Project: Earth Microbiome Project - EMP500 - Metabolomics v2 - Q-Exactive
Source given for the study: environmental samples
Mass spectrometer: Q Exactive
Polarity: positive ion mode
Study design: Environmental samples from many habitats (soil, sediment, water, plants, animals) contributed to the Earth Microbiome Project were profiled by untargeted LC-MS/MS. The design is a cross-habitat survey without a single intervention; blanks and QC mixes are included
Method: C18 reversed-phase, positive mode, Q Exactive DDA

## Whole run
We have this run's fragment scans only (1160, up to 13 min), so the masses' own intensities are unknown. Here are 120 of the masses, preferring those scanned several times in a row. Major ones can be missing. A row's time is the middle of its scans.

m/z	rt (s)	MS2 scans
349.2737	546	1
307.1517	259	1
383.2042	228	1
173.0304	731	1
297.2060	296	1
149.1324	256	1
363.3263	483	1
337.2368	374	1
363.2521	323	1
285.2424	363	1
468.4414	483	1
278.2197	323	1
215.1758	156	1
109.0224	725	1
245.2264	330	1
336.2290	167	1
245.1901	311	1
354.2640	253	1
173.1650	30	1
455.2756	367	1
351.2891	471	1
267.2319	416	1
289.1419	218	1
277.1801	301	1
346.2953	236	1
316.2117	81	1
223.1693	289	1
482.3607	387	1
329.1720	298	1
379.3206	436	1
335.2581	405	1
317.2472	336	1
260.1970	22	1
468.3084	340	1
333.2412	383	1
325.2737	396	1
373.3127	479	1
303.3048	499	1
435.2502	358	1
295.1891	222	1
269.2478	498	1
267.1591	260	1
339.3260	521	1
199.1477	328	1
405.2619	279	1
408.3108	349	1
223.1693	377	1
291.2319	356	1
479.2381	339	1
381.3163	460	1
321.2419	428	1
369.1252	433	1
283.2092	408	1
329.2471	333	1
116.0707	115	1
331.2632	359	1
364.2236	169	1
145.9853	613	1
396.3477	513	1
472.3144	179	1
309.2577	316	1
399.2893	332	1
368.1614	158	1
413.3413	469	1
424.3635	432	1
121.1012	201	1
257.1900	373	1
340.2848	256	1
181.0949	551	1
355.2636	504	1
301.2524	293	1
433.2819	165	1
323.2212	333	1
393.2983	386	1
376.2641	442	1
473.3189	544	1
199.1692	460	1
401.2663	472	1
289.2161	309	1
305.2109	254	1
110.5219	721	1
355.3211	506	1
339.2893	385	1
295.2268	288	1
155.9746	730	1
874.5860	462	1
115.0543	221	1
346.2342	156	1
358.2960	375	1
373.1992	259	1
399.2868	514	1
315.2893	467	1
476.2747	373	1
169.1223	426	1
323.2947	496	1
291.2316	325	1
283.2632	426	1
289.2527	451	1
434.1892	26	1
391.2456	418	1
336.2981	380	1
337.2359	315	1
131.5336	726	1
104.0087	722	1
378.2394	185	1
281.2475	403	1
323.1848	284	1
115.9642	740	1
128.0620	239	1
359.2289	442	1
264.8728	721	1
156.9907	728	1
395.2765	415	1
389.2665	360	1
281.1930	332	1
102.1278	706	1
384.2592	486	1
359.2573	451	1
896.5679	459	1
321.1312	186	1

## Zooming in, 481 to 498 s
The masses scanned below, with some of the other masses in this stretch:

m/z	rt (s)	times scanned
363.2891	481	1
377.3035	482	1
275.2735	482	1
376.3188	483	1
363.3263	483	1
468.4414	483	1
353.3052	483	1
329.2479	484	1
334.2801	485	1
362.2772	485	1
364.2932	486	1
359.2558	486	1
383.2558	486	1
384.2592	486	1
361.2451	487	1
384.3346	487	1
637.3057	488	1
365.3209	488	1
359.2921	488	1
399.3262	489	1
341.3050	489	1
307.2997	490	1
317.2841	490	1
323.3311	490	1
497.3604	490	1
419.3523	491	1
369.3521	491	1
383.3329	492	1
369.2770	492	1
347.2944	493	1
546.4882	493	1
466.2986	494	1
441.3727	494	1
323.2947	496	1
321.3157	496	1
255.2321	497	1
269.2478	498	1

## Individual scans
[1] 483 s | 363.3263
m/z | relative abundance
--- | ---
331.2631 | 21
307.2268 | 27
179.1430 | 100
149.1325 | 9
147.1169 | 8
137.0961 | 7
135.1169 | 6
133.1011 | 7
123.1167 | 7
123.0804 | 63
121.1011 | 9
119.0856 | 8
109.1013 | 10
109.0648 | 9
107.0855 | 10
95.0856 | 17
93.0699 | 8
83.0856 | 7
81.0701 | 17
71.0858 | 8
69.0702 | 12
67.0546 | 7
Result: A weak lead: FA 24:3, C24H42O2, [M+H]+.
Annotated peaks: 179.1430 = C12H19O+; 137.0961 = C9H13O+; 123.0804 = C8H11O+; 119.0856 = C9H11+; 109.1013 = C8H13+; 109.0648 = C7H9O+; 107.0855 = C8H11+; 95.0856 = C7H11+; 93.0699 = C7H9+; 83.0856 = C6H11+; 81.0701 = C6H9+; 71.0858 = C5H11+; 69.0702 = C5H9+; 67.0546 = C5H7+

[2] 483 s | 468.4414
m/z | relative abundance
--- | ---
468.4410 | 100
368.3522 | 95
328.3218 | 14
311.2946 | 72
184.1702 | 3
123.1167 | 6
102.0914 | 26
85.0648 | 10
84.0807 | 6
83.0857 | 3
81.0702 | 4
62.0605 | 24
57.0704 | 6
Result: [M+H]+ of C29H57NO3; probably CCCCCCCCCCCCCCCCCC(=O)OCCN1C(C)(C)CC(O)CC1(C)C or a near isomer.
Annotated peaks: 468.4410 = precursor; 368.3522 = C23H46NO2+; 328.3218 = C20H42NO2+; 311.2946 = C20H39O2+; 102.0914 = C5H12NO+; 85.0648 = C5H9O+; 84.0807 = C5H10N+; 81.0702 = C6H9+; 62.0605 = C2H8NO+; 57.0704 = C4H9+

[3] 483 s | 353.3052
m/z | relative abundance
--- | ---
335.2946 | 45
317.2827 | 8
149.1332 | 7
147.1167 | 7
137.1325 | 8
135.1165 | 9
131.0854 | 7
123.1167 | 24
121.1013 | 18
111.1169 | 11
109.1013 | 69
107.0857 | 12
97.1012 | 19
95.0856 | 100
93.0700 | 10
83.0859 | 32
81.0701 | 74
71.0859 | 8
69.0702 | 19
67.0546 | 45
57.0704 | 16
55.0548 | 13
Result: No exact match. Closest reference: FA 18:1;O2 ([M+H-H2O]+ 297.2424), shifted by +56.0626 (+C4H8). That gives C22H41O3+. Most simply C4H8 more (longer chain), position undetermined. The link is tentative.
Annotated peaks: 335.2946 = C22H39O2+; 137.1325 = C10H17+; 111.1169 = C8H15+; 109.1013 = C8H13+; 107.0857 = C8H11+; 97.1012 = C7H13+; 95.0856 = C7H11+; 93.0700 = C7H9+; 83.0859 = C6H11+; 81.0701 = C6H9+; 71.0859 = C5H11+; 69.0702 = C5H9+; 67.0546 = C5H7+; 57.0704 = C4H9+; 55.0548 = C4H7+

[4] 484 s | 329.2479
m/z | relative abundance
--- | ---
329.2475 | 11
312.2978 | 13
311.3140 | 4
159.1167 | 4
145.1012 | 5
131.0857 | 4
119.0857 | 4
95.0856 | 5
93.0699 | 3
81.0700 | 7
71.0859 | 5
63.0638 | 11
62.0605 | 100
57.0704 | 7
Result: The ion is C22H33O2+. Much of the strong signal is not assigned to this ion.

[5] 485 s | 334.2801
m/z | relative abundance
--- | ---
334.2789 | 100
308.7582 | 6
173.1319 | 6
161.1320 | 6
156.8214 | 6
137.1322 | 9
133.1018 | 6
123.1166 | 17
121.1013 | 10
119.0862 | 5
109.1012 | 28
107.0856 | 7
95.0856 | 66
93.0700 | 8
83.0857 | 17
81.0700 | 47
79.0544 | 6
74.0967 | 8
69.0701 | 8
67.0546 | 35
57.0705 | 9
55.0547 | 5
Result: Small ions: 109.1012 C8H13+, 107.0856 C8H11+, 95.0856 C7H11+, 93.0700 C7H9+, 83.0857 C6H11+, 81.0700 C6H9+, 79.0544 C6H7+, 74.0967 C4H12N+, 69.0701 C5H9+, 67.0546 C5H7+, 55.0547 C4H7+.

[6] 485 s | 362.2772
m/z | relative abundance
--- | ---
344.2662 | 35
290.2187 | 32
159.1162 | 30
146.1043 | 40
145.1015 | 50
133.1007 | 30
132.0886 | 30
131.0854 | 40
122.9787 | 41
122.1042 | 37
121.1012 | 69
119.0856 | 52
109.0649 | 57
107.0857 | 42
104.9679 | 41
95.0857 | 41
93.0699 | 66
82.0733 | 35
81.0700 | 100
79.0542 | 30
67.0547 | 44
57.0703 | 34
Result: Best ion formula, uncertain: C23H37O3+. What was isolated is the M+1 isotope of that ion.

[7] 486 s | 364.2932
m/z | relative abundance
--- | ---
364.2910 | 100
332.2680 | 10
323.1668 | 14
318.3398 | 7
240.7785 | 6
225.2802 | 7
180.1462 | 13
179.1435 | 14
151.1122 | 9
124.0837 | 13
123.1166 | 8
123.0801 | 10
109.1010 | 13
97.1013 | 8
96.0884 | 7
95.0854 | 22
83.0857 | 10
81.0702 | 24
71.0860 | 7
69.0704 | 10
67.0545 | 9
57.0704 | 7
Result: Losses from the precursor: CH4O to 332.2680. Small ions: 151.1122 C10H15O+, 123.0801 C8H11O+, 109.1010 C8H13+, 97.1013 C7H13+, 95.0854 C7H11+, 83.0857 C6H11+, 81.0702 C6H9+, 71.0860 C5H11+, 67.0545 C5H7+, 57.0704 C4H9+.

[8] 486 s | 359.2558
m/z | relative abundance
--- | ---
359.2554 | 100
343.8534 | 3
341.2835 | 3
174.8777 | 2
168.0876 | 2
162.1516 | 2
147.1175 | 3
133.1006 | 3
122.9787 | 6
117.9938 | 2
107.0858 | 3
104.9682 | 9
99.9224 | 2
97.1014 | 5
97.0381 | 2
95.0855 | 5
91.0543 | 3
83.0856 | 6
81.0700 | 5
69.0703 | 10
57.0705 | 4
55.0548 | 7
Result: Likely formula C21H36O3 ([M+Na]+, ion C21H36NaO3+). Another ion of the same compound would help confirm this.
Annotated peaks: 359.2554 = precursor; 107.0858 = C8H11+; 97.1014 = C7H13+; 95.0855 = C7H11+; 91.0543 = C7H7+; 83.0856 = C6H11+; 81.0700 = C6H9+; 69.0703 = C5H9+; 57.0705 = C4H9+; 55.0548 = C4H7+

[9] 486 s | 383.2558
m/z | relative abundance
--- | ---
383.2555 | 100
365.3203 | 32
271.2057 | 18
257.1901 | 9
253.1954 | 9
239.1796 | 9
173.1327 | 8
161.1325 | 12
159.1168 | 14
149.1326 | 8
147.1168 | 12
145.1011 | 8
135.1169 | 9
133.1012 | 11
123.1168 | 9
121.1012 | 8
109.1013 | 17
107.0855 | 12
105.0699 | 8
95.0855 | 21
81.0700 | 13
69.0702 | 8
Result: Small ions: 173.1327 C13H17+, 161.1325 C12H17+, 109.1013 C8H13+, 107.0855 C8H11+, 105.0699 C8H9+, 95.0855 C7H11+, 81.0700 C6H9+, 69.0702 C5H9+.

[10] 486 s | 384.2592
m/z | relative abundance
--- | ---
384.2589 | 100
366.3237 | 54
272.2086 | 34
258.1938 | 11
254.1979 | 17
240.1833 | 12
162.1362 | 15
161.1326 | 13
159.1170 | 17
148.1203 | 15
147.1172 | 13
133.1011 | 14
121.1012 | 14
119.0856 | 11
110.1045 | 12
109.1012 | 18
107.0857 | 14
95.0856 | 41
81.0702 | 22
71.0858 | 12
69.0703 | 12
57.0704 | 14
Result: Small ions: 161.1326 C12H17+, 119.0856 C9H11+, 109.1012 C8H13+, 107.0857 C8H11+, 95.0856 C7H11+, 81.0702 C6H9+, 71.0858 C5H11+, 69.0703 C5H9+, 57.0704 C4H9+.

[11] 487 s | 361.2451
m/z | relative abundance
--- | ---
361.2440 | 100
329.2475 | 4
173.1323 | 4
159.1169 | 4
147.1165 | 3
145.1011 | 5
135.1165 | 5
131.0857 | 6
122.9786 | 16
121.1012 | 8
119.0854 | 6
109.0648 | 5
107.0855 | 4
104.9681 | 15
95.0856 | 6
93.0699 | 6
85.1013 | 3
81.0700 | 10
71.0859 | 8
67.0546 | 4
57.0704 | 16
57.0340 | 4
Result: Small ions: 119.0854 C9H11+, 109.0648 C7H9O+, 107.0855 C8H11+, 95.0856 C7H11+, 93.0699 C7H9+, 85.1013 C6H13+, 81.0700 C6H9+, 71.0859 C5H11+, 67.0546 C5H7+, 57.0340 C3H5O+.

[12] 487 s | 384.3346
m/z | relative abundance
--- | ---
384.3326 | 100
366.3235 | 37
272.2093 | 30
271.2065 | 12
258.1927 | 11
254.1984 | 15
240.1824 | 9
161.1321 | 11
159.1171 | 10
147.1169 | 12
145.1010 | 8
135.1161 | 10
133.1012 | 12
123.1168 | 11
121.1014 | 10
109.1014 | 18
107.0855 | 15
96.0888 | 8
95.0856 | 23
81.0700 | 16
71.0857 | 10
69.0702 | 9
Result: The ion is C27H43O+. What was isolated is the M+1 isotope of that ion.

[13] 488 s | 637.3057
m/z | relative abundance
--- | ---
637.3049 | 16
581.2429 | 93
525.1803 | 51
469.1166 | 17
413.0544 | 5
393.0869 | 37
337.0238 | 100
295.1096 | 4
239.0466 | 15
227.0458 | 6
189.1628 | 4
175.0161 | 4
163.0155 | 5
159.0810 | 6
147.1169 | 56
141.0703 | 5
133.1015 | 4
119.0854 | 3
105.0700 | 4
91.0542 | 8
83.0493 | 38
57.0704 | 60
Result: Best ion formula, uncertain: C33H51O8P2+.
Structure candidates for C33H50O8P2 [M+H]+, most likely first: CC(C)(C)c1ccc(OP2(=O)OCC3(CO2)COP(=O)(Oc2ccc(C(C)(C)C)cc2C(C)(C)C)OC3)c(C(C)(C)C)c1: 0.49; other: 0.51
Annotated peaks: 637.3049 = precursor; 581.2429 = C29H43O8P2+; 525.1803 = C25H35O8P2+; 469.1166 = C21H27O8P2+; 413.0544 = C17H19O8P2+; 393.0869 = C15H23O8P2+; 337.0238 = C11H15O8P2+; 295.1096 = C15H20O4P+; 239.0466 = C11H12O4P+; 175.0161 = C6H8O4P+; 163.0155 = C5H8O4P+; 159.0810 = C11H11O+; 141.0703 = C11H9+; 105.0700 = C8H9+; 91.0542 = C7H7+; 83.0493 = C5H7O+; 57.0704 = C4H9+

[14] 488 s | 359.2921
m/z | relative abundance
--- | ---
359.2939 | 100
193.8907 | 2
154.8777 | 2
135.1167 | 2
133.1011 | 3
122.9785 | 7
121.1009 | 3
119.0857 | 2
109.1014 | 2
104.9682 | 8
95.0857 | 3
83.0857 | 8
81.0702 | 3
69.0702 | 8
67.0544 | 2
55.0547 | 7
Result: Best ion formula, uncertain: C22H40NaO2+. Another ion of the same compound would help confirm this.
Annotated peaks: 359.2939 = precursor; 119.0857 = C9H11+; 109.1014 = C8H13+; 95.0857 = C7H11+; 83.0857 = C6H11+; 81.0702 = C6H9+; 69.0702 = C5H9+; 67.0544 = C5H7+; 55.0547 = C4H7+

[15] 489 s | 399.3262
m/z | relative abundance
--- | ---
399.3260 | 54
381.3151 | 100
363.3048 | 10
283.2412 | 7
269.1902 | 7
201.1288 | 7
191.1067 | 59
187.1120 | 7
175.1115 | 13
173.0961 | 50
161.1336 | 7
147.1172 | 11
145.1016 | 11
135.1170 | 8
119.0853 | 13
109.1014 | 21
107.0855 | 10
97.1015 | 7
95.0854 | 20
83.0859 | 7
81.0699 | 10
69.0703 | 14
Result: The ion is C27H43O2+. A better scan would help confirm this.
Structure candidates, most likely first: 3beta,7beta-Dihydroxy-5beta-cholestan-26-oic acid, CC(CCCC(C)C1CCC2C3C(O)CC4CC(O)CCC4(C)C3CCC12C)C(=O)O as [M+H-2H2O]+: 0.17; 3-hydroxy-5-cholestenoic acid, CC(CCCC(C)C1CCC2C3CC=C4CC(O)CCC4(C)C3CCC12C)C(=O)O as [M+H-H2O]+: 0.16; other: 0.67
Annotated peaks: 399.3260 = precursor; 381.3151 = C27H41O+; 363.3048 = C27H39+; 283.2412 = C21H31+; 269.1902 = C19H25O+; 191.1067 = C12H15O2+; 187.1120 = C13H15O+; 175.1115 = C12H15O+; 173.0961 = C12H13O+; 119.0853 = C9H11+; 109.1014 = C8H13+; 107.0855 = C8H11+; 97.1015 = C7H13+; 95.0854 = C7H11+; 83.0859 = C6H11+; 81.0699 = C6H9+; 69.0703 = C5H9+

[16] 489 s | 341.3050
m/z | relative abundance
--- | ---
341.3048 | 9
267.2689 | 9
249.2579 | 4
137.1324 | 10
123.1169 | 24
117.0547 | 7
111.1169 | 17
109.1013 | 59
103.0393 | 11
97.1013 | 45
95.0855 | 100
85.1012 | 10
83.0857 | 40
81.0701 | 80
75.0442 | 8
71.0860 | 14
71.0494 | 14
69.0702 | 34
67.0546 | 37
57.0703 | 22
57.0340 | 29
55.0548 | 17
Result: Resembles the [M+H]+ spectrum of FA 22:1 (m/z 339.3258); the precursor differs by +O -CH2. Likely C21H40O3, observed as [M+H]+. The link is tentative.
Annotated peaks: 341.3048 = precursor; 137.1324 = C10H17+; 111.1169 = C8H15+; 109.1013 = C8H13+; 97.1013 = C7H13+; 95.0855 = C7H11+; 85.1012 = C6H13+; 83.0857 = C6H11+; 81.0701 = C6H9+; 71.0860 = C5H11+; 71.0494 = C4H7O+; 69.0702 = C5H9+; 67.0546 = C5H7+; 57.0703 = C4H9+; 57.0340 = C3H5O+; 55.0548 = C4H7+

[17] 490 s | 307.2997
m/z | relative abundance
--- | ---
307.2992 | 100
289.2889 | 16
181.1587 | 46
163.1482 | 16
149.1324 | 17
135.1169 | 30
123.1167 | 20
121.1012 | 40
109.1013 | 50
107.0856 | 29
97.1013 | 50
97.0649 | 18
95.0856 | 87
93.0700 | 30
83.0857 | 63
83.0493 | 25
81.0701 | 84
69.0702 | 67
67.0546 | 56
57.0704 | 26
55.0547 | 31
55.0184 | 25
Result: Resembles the [M+H-H2O]+ spectrum of FA 18:1 (m/z 265.2526); the precursor differs by +C3H6. Ion formula C21H39O+. Reads as C3H6 more (longer chain).
Annotated peaks: 307.2992 = precursor; 289.2889 = C21H37+; 181.1587 = C12H21O+; 163.1482 = C12H19+; 109.1013 = C8H13+; 107.0856 = C8H11+; 97.1013 = C7H13+; 97.0649 = C6H9O+; 95.0856 = C7H11+; 93.0700 = C7H9+; 83.0857 = C6H11+; 81.0701 = C6H9+; 69.0702 = C5H9+; 67.0546 = C5H7+; 57.0704 = C4H9+; 55.0547 = C4H7+

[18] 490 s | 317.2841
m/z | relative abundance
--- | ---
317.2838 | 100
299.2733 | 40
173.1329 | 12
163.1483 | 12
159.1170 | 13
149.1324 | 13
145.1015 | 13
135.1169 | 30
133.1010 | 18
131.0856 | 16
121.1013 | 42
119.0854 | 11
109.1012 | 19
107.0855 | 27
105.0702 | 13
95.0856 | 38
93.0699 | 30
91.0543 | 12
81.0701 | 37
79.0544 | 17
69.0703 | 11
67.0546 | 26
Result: A weak lead: FA 22:3, C22H38O2, [M+H-H2O]+.
Annotated peaks: 317.2838 = precursor; 299.2733 = C22H35+; 173.1329 = C13H17+; 163.1483 = C12H19+; 119.0854 = C9H11+; 109.1012 = C8H13+; 107.0855 = C8H11+; 105.0702 = C8H9+; 95.0856 = C7H11+; 93.0699 = C7H9+; 91.0543 = C7H7+; 81.0701 = C6H9+; 79.0544 = C6H7+; 69.0703 = C5H9+; 67.0546 = C5H7+

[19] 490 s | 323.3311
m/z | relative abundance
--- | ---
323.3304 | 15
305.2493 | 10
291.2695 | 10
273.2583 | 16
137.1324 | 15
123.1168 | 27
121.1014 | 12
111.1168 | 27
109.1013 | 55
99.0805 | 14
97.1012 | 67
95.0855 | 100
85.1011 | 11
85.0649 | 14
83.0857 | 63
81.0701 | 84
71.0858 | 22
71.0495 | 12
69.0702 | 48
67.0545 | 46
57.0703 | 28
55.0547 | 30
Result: The ion is C22H43O+.
Annotated peaks: 323.3304 = precursor; 137.1324 = C10H17+; 111.1168 = C8H15+; 109.1013 = C8H13+; 99.0805 = C6H11O+; 97.1012 = C7H13+; 95.0855 = C7H11+; 85.1011 = C6H13+; 85.0649 = C5H9O+; 83.0857 = C6H11+; 81.0701 = C6H9+; 71.0858 = C5H11+; 71.0495 = C4H7O+; 69.0702 = C5H9+; 67.0545 = C5H7+; 57.0703 = C4H9+; 55.0547 = C4H7+

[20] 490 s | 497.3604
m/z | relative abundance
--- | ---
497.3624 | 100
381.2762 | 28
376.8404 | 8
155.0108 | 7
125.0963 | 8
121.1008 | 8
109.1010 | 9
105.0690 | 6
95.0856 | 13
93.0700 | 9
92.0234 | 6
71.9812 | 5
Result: Likely formula C30H50O4 ([M+Na]+, ion C30H50NaO4+). A better scan would help confirm this.
Annotated peaks: 497.3624 = precursor; 381.2762 = C24H38NaO2+; 125.0963 = C8H13O+; 109.1010 = C8H13+; 105.0690 = C8H9+; 95.0856 = C7H11+; 93.0700 = C7H9+

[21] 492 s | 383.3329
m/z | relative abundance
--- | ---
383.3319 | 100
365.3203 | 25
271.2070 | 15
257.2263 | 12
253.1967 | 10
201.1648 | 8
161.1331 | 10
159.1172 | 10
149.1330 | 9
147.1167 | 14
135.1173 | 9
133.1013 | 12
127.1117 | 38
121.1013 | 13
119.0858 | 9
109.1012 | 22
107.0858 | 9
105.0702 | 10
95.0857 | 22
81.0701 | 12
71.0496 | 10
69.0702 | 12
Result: Small ions: 127.1117 C8H15O+, 119.0858 C9H11+, 109.1012 C8H13+, 107.0858 C8H11+, 105.0702 C8H9+, 95.0857 C7H11+, 81.0701 C6H9+, 71.0496 C4H7O+, 69.0702 C5H9+.

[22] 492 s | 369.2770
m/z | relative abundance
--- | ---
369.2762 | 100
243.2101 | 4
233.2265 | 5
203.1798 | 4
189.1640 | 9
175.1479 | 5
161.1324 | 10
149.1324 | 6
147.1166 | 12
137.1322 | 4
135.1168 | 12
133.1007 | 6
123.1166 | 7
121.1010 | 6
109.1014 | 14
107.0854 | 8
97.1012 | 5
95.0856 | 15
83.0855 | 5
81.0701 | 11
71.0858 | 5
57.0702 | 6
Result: Small ions: 161.1324 C12H17+, 137.1322 C10H17+, 109.1014 C8H13+, 107.0854 C8H11+, 97.1012 C7H13+, 95.0856 C7H11+, 83.0855 C6H11+, 81.0701 C6H9+, 71.0858 C5H11+, 57.0702 C4H9+.

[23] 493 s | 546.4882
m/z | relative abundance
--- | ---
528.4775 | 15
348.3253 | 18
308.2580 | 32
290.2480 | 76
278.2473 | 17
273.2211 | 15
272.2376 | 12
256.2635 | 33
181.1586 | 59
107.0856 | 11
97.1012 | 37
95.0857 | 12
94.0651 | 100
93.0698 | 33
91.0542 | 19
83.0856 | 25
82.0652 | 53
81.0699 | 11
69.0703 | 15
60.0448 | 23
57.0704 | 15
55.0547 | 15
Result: Best ion formula, uncertain: C35H64NO3+.
Annotated peaks: 528.4775 = C35H62NO2+; 348.3253 = C23H42NO+; 308.2580 = C19H34NO2+; 290.2480 = C19H32NO+; 278.2473 = C18H32NO+; 273.2211 = C19H29O+; 272.2376 = C19H30N+; 256.2635 = C16H34NO+; 181.1586 = C12H21O+; 107.0856 = C8H11+; 97.1012 = C7H13+; 95.0857 = C7H11+; 94.0651 = C6H8N+; 93.0698 = C7H9+; 91.0542 = C7H7+; 83.0856 = C6H11+; 82.0652 = C5H8N+; 81.0699 = C6H9+; 69.0703 = C5H9+; 60.0448 = C2H6NO+; 57.0704 = C4H9+; 55.0547 = C4H7+

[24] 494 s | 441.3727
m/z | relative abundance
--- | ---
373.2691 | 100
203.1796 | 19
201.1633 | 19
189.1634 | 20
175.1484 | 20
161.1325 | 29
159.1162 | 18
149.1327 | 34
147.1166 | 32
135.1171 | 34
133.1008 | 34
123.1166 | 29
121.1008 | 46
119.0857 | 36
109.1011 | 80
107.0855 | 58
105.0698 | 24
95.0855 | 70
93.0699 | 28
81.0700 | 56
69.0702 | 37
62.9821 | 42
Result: The ion is C30H49O2+.
Structure candidates for C30H48O2 [M+H]+, most likely first: allobetulone, CC1(C)CCC23CCC4(C)C(CCC5C6(C)CCC(=O)C(C)(C)C6CCC54C)C2C1OC3: 0.08; Betulinaldehyde, C=C(C)C1CCC2(C=O)CCC3(C)C(CCC4C5(C)CCC(O)C(C)(C)C5CCC43C)C12: 0.04; CC1(C)CCC23CCC4(C)C(CCC5C6(C)C(=O)CCC(C)(C)C6CCC54C)C2C1OC3: 0.04; C=C(C=O)C1CCC2(C)CCC3(C)C(CCC4C5(C)CCC(O)C(C)(C)C5CCC43C)C12: 0.03; other: 0.81
Annotated peaks: 203.1796 = C15H23+; 201.1633 = C15H21+; 189.1634 = C14H21+; 175.1484 = C13H19+; 161.1325 = C12H17+; 119.0857 = C9H11+; 109.1011 = C8H13+; 107.0855 = C8H11+; 105.0698 = C8H9+; 95.0855 = C7H11+; 93.0699 = C7H9+; 81.0700 = C6H9+; 69.0702 = C5H9+

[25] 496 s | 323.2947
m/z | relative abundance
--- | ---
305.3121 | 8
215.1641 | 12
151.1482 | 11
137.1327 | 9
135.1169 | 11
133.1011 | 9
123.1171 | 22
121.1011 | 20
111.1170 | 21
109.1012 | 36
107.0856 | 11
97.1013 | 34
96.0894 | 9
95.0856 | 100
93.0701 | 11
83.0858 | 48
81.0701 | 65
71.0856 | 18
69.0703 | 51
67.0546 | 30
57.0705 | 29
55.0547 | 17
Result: The ion is C21H39O2+.
Annotated peaks: 151.1482 = C11H19+; 137.1327 = C10H17+; 111.1170 = C8H15+; 109.1012 = C8H13+; 107.0856 = C8H11+; 97.1013 = C7H13+; 95.0856 = C7H11+; 93.0701 = C7H9+; 83.0858 = C6H11+; 81.0701 = C6H9+; 71.0856 = C5H11+; 69.0703 = C5H9+; 67.0546 = C5H7+; 57.0705 = C4H9+; 55.0547 = C4H7+

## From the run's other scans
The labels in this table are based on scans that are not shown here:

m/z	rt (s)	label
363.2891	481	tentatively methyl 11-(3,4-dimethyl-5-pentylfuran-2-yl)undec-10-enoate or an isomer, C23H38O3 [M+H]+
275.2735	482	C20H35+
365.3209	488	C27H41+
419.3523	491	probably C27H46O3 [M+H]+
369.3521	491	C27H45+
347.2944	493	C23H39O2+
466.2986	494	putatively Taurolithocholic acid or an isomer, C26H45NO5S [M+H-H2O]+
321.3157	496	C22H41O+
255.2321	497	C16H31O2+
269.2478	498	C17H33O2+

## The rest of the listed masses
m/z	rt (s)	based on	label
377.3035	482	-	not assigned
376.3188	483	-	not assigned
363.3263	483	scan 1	tentatively FA 24:3, C24H42O2 [M+H]+
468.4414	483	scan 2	likely CCCCCCCCCCCCCCCCCC(=O)OCCN1C(C)(C)CC(O)CC1(C)C or an isomer, C29H57NO3 [M+H]+, usually a lab contaminant
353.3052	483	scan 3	C22H41O3+
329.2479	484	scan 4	probably C22H33O2+ (the spectrum may be mixed)
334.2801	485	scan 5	not assigned
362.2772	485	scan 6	perhaps an isotope peak of C23H37O3+
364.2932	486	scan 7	not assigned
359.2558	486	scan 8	probably C21H36O3 [M+Na]+
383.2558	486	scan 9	not assigned
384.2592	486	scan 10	not assigned
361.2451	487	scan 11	not assigned
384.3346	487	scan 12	perhaps an isotope peak of C27H43O+
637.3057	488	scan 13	tentatively C33H51O8P2+
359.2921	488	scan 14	tentatively C22H40NaO2+
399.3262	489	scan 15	probably C27H43O2+
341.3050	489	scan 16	probably C21H40O3 [M+H]+
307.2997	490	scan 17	C21H39O+
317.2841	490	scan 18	tentatively FA 22:3, C22H38O2 [M+H-H2O]+
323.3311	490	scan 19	C22H43O+
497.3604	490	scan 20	probably C30H50O4 [M+Na]+
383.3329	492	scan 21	not assigned
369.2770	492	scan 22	not assigned
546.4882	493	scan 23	tentatively C35H64NO3+
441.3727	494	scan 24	C30H49O2+
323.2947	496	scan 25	C21H39O2+